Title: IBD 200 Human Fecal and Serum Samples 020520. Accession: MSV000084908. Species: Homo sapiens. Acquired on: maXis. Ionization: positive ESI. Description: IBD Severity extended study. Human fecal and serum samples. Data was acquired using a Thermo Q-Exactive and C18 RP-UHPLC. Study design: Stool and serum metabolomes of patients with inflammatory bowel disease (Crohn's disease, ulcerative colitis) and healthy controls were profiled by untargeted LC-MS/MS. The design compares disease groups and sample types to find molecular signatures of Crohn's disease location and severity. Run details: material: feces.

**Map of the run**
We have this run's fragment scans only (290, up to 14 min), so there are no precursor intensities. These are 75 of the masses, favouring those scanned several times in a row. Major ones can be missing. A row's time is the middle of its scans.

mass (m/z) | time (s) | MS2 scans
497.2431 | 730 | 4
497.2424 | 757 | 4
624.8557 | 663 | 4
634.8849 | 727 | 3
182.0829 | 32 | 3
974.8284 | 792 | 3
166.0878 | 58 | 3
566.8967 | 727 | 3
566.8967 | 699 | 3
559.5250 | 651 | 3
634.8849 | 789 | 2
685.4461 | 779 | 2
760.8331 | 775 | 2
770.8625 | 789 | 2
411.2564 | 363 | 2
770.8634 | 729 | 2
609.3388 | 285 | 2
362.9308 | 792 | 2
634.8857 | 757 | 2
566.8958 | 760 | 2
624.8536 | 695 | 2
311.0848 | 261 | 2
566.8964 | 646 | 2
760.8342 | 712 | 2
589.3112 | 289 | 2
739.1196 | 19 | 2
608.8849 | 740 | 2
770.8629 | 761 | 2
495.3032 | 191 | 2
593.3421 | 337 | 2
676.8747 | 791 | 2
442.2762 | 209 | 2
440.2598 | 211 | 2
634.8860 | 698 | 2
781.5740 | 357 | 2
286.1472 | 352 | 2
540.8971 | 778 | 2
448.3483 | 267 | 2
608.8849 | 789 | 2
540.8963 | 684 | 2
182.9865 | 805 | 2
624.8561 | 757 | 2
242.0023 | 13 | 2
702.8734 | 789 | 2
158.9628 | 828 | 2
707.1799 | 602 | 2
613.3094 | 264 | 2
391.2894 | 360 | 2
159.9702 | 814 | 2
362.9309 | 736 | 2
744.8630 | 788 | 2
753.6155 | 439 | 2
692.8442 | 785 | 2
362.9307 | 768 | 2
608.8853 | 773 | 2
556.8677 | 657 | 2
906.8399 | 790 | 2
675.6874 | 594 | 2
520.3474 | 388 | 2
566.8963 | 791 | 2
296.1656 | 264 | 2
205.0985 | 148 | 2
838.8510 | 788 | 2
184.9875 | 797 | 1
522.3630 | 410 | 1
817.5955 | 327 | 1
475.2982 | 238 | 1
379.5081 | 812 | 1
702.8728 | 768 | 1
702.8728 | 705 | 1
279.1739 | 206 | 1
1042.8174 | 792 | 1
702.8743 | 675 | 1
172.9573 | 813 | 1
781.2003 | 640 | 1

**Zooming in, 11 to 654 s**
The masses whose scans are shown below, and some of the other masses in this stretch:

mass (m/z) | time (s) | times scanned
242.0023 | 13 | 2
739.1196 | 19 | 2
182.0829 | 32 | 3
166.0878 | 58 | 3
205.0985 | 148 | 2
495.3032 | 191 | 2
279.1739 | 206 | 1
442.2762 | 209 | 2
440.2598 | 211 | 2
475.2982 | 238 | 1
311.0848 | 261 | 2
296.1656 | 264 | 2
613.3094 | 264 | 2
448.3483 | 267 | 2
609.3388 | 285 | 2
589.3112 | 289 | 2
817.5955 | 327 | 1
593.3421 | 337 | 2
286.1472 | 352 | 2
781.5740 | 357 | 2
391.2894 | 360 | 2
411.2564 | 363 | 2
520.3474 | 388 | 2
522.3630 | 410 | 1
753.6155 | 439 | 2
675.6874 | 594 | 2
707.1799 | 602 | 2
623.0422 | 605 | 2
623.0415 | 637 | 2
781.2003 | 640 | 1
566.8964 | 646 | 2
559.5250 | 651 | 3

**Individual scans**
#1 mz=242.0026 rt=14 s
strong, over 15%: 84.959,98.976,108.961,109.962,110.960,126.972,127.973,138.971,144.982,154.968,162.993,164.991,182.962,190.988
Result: Likely inorganic or metal-containing ion. Confidence 0.80.

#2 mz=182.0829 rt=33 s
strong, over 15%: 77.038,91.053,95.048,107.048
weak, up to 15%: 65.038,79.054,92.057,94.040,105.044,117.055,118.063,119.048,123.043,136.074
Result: Tentatively Tyrosine, NC(Cc1ccc(O)cc1)C(=O)O (C9H11NO3, [M+H]+). Confidence 0.63.
Ranked candidates for C9H11NO3 [M+H]+:
  Tyrosine, NC(Cc1ccc(O)cc1)C(=O)O: 63%
  something else: 37%
Peak assignments:
  65.038 C5H5+
  77.038 C6H5+
  91.053 C7H7+ (loss of C2H5NO3)
  95.048 C6H7O+ (loss of C3H5NO2)
  107.048 C7H7O+ (loss of C2H5NO2)
  119.048 C8H7O+ (loss of CH5NO2)
  123.043 C7H7O2+ (loss of C2H5NO)

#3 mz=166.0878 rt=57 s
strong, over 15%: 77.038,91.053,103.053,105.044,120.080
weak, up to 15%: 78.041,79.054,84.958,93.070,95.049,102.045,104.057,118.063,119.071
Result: Tentatively Phenylalanine, NC(Cc1ccccc1)C(=O)O (C9H11NO2, [M+H]+). Confidence 0.66.
Ranked candidates for C9H11NO2 [M+H]+:
  Phenylalanine, NC(Cc1ccccc1)C(=O)O: 66%
  something else: 34%
Peak assignments:
  77.038 C6H5+ (loss of C3H7NO2)
  79.054 C6H7+ (loss of C3H5NO2)
  91.053 C7H7+ (loss of C2H5NO2)
  93.070 C7H9+ (loss of C2H3NO2)
  95.049 C6H7O+ (loss of C3H5NO)
  103.053 C8H7+ (loss of CH5NO2)
  120.080 C8H10N+ (loss of CH2O2)

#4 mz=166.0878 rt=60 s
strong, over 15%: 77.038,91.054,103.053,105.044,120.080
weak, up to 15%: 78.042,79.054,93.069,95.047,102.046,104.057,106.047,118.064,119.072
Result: Tentatively Phenylalanine, NC(Cc1ccccc1)C(=O)O (C9H11NO2, [M+H]+). Confidence 0.67.
Ranked candidates for C9H11NO2 [M+H]+:
  Phenylalanine, NC(Cc1ccccc1)C(=O)O: 67%
  something else: 33%
Peak assignments:
  77.038 C6H5+ (loss of C3H7NO2)
  79.054 C6H7+ (loss of C3H5NO2)
  91.054 C7H7+ (loss of C2H5NO2)
  103.053 C8H7+ (loss of CH5NO2)
  118.064 C8H8N+ (loss of CH4O2)
  120.080 C8H10N+ (loss of CH2O2)

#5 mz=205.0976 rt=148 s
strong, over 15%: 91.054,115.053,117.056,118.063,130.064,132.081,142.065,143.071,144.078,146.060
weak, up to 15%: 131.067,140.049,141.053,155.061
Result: Tentatively Tryptophan, NC(Cc1c[nH]c2ccccc12)C(=O)O (C11H12N2O2, [M+H]+). Confidence 0.51.
Ranked candidates for C11H12N2O2 [M+H]+:
  Tryptophan, NC(Cc1c[nH]c2ccccc12)C(=O)O: 51%
  something else: 49%
Peak assignments:
  91.054 C7H7+
  115.053 C9H7+ (loss of C2H6N2O2)
  118.063 C8H8N+ (loss of C3H5NO2)
  130.064 C9H8N+ (loss of C2H5NO2)
  132.081 C9H10N+ (loss of C2H3NO2)
  140.049 C10H6N+
  142.065 C10H8N+ (loss of CH5NO2)
  146.060 C9H8NO+ (loss of C2H5NO)
  155.061 C10H7N2+

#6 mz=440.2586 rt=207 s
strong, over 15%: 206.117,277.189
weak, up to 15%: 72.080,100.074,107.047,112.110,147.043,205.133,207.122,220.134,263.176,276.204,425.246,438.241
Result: Ion C25H34N3O4+, likely [M+H]+ of C25H33N3O4; structure open. A better scan would help confirm this. Confidence 0.81.
Ranked candidates for C25H33N3O4 [M+H]+:
  NCCCCN(CCCNC(=O)CCc1ccc(O)cc1)C(=O)C=Cc1ccc(O)cc1 (in silico): 11%
  O=C(C=Cc1ccc(O)cc1)NCCCCNCCCNC(=O)CCc1ccc(O)cc1 (in silico): 7%
  something else: 82%
Peak assignments:
  72.080 C4H10N+
  100.074 C5H10NO+
  147.043 C9H7O2+
  205.133 C12H17N2O+
  206.117 C12H16NO2+
  220.134 C13H18NO2+
  277.189 C16H25N2O2+

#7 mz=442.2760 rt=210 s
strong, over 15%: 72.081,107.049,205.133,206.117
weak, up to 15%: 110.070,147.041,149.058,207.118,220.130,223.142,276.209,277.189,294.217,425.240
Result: Ion C25H36N3O4+, likely [M+H]+ of C25H35N3O4; structure open. Confidence 0.85. Likely class: Phenols.
Ranked candidates for C25H35N3O4 [M+H]+:
  NCCCCN(CCCNC(=O)CCc1ccc(O)cc1)C(=O)CCc1ccc(O)cc1 (in silico): 11%
  O=C(CCc1ccc(O)cc1)NCCCCNCCCNC(=O)CCc1ccc(O)cc1 (in silico): 5%
  something else: 84%
Peak assignments:
  72.081 C4H10N+
  107.049 C7H7O+
  110.070 C5H8N3+
  147.041 C4H7N2O4+
  205.133 C12H17N2O+
  206.117 C12H16NO2+
  220.130 C8H18N3O4+
  223.142 C12H19N2O2+
  276.209 C16H26N3O+
  277.189 C16H25N2O2+
  294.217 C16H28N3O2+
  425.240 C25H33N2O4+ (loss of NH3)

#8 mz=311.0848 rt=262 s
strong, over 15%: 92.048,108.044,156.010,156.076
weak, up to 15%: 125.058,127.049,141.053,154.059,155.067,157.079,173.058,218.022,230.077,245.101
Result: [M+H]+ of C12H14N4O4S, probably Sulfadimethoxine, COc1cc(NS(=O)(=O)c2ccc(N)cc2)nc(OC)n1. Confidence 0.78.
Ranked candidates for C12H14N4O4S [M+H]+:
  Sulfadimethoxine, COc1cc(NS(=O)(=O)c2ccc(N)cc2)nc(OC)n1: 78%
  sulphamoprine, COc1cc(OC)nc(NS(=O)(=O)c2ccc(N)cc2)n1: 9%
  Sulfadoxine, COc1ncnc(NS(=O)(=O)c2ccc(N)cc2)c1OC: 5%
  something else: 8%
Peak assignments:
  92.048 C6H6N+ (*c1ccc(N)cc1)
  108.044 C6H6NO+
  127.049 C5H7N2O2+
  154.059 C6H8N3O2+ (*Nc1cc(OC)nc(OC)n1)
  156.010 C6H6NO2S+ (*S(=O)(=O)c1ccc(N)cc1)
  156.076 C6H10N3O2+ (*Nc1cc(OC)nc(OC)n1)
  245.101 C12H13N4O2+ (loss of H2O2S)

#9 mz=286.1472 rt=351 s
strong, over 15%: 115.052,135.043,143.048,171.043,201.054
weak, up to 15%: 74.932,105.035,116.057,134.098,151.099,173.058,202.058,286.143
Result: Composition C17H20NO3+; not identified further. Confidence 0.98. Likely class: Benzodioxoles. A better scan would help confirm this.
Peak assignments:
  105.035 C7H5O+
  115.052 C9H7+
  134.098 C9H12N+
  135.043 C8H7O2+
  143.048 C10H7O+
  171.043 C11H7O2+
  173.058 C11H9O2+
  201.054 C12H9O3+ (loss of C5H11N)
  286.143 precursor

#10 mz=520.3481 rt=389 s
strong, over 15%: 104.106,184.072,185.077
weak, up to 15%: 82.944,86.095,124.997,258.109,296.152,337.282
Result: Ion C26H51NO7P+, likely [M+H]+ of C26H50NO7P; structure open. Confidence 0.96. Likely class: Glycerophospholipids.
Peak assignments:
  86.095 C5H12N+
  104.106 C5H14NO+
  184.072 C5H15NO4P+
  258.109 C8H21NO6P+

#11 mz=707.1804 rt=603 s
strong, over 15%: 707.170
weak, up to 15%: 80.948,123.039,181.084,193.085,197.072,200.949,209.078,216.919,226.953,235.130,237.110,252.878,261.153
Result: Composition C30H36NaO18+; not identified further. This ion alone may not settle the call.

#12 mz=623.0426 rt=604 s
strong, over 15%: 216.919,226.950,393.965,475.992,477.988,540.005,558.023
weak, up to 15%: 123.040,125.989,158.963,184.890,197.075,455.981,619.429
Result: Likely inorganic or metal-containing ion. A better scan would help confirm this. Confidence 0.69.

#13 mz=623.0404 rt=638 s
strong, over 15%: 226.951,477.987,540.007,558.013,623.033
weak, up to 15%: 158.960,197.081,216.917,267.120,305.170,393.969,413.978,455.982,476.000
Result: Likely inorganic or metal-containing ion. A better scan would help confirm this. Confidence 0.74.

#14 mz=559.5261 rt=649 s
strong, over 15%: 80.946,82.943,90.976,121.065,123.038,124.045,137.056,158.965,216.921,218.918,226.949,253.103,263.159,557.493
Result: Likely inorganic or metal-containing ion. A better scan would help confirm this. Confidence 0.57.

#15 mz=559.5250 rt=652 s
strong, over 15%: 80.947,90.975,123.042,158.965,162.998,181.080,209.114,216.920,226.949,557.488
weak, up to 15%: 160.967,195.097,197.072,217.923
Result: Likely inorganic or metal-containing ion. Confidence 0.80.

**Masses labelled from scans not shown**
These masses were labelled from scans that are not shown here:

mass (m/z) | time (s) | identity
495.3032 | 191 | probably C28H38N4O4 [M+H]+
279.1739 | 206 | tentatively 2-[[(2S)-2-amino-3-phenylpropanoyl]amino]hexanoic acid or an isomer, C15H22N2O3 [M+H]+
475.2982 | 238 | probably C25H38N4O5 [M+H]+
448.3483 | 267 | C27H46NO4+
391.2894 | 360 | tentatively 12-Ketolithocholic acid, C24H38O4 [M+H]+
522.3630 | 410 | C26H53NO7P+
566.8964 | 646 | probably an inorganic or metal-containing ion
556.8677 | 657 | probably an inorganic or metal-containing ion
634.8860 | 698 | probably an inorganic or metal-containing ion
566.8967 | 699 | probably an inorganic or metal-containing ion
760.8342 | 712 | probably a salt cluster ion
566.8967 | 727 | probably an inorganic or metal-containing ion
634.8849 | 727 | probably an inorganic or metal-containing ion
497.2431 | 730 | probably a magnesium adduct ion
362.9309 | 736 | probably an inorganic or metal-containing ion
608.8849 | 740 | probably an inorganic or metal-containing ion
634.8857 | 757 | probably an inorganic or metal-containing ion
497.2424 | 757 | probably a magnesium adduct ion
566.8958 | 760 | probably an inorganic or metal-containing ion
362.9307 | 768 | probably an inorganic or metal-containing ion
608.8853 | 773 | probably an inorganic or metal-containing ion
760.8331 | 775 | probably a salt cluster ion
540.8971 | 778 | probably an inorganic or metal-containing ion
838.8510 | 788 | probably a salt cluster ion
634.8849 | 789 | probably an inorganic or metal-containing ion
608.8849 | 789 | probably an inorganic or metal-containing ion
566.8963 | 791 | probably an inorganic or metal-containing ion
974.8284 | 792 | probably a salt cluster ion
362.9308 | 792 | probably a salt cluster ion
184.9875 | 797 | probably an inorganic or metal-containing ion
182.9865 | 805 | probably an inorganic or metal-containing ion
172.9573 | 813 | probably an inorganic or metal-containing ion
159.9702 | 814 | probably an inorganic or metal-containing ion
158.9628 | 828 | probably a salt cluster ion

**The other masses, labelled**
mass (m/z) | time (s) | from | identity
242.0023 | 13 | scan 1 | probably an inorganic or metal-containing ion
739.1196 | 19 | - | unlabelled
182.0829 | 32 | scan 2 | tentatively Tyrosine, C9H11NO3 [M+H]+
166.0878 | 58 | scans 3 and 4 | tentatively Phenylalanine, C9H11NO2 [M+H]+
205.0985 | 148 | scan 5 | tentatively Tryptophan, C11H12N2O2 [M+H]+
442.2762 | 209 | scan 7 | probably C25H35N3O4 [M+H]+
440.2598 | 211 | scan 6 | probably C25H33N3O4 [M+H]+
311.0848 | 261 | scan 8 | likely Sulfadimethoxine, C12H14N4O4S [M+H]+, often an added standard
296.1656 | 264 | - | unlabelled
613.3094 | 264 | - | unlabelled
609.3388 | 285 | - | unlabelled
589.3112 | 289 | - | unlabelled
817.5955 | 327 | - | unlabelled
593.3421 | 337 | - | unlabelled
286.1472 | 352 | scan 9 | probably C17H20NO3+
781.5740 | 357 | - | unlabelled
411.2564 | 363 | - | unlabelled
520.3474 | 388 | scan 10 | probably C26H50NO7P [M+H]+
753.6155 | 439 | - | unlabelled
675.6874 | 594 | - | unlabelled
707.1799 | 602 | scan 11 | probably C30H36NaO18+
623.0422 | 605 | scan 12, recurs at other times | probably an inorganic or metal-containing ion (perhaps background, or a peak's tail)
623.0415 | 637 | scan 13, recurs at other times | probably an inorganic or metal-containing ion (perhaps background, or a peak's tail)
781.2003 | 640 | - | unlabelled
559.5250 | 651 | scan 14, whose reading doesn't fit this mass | unlabelled
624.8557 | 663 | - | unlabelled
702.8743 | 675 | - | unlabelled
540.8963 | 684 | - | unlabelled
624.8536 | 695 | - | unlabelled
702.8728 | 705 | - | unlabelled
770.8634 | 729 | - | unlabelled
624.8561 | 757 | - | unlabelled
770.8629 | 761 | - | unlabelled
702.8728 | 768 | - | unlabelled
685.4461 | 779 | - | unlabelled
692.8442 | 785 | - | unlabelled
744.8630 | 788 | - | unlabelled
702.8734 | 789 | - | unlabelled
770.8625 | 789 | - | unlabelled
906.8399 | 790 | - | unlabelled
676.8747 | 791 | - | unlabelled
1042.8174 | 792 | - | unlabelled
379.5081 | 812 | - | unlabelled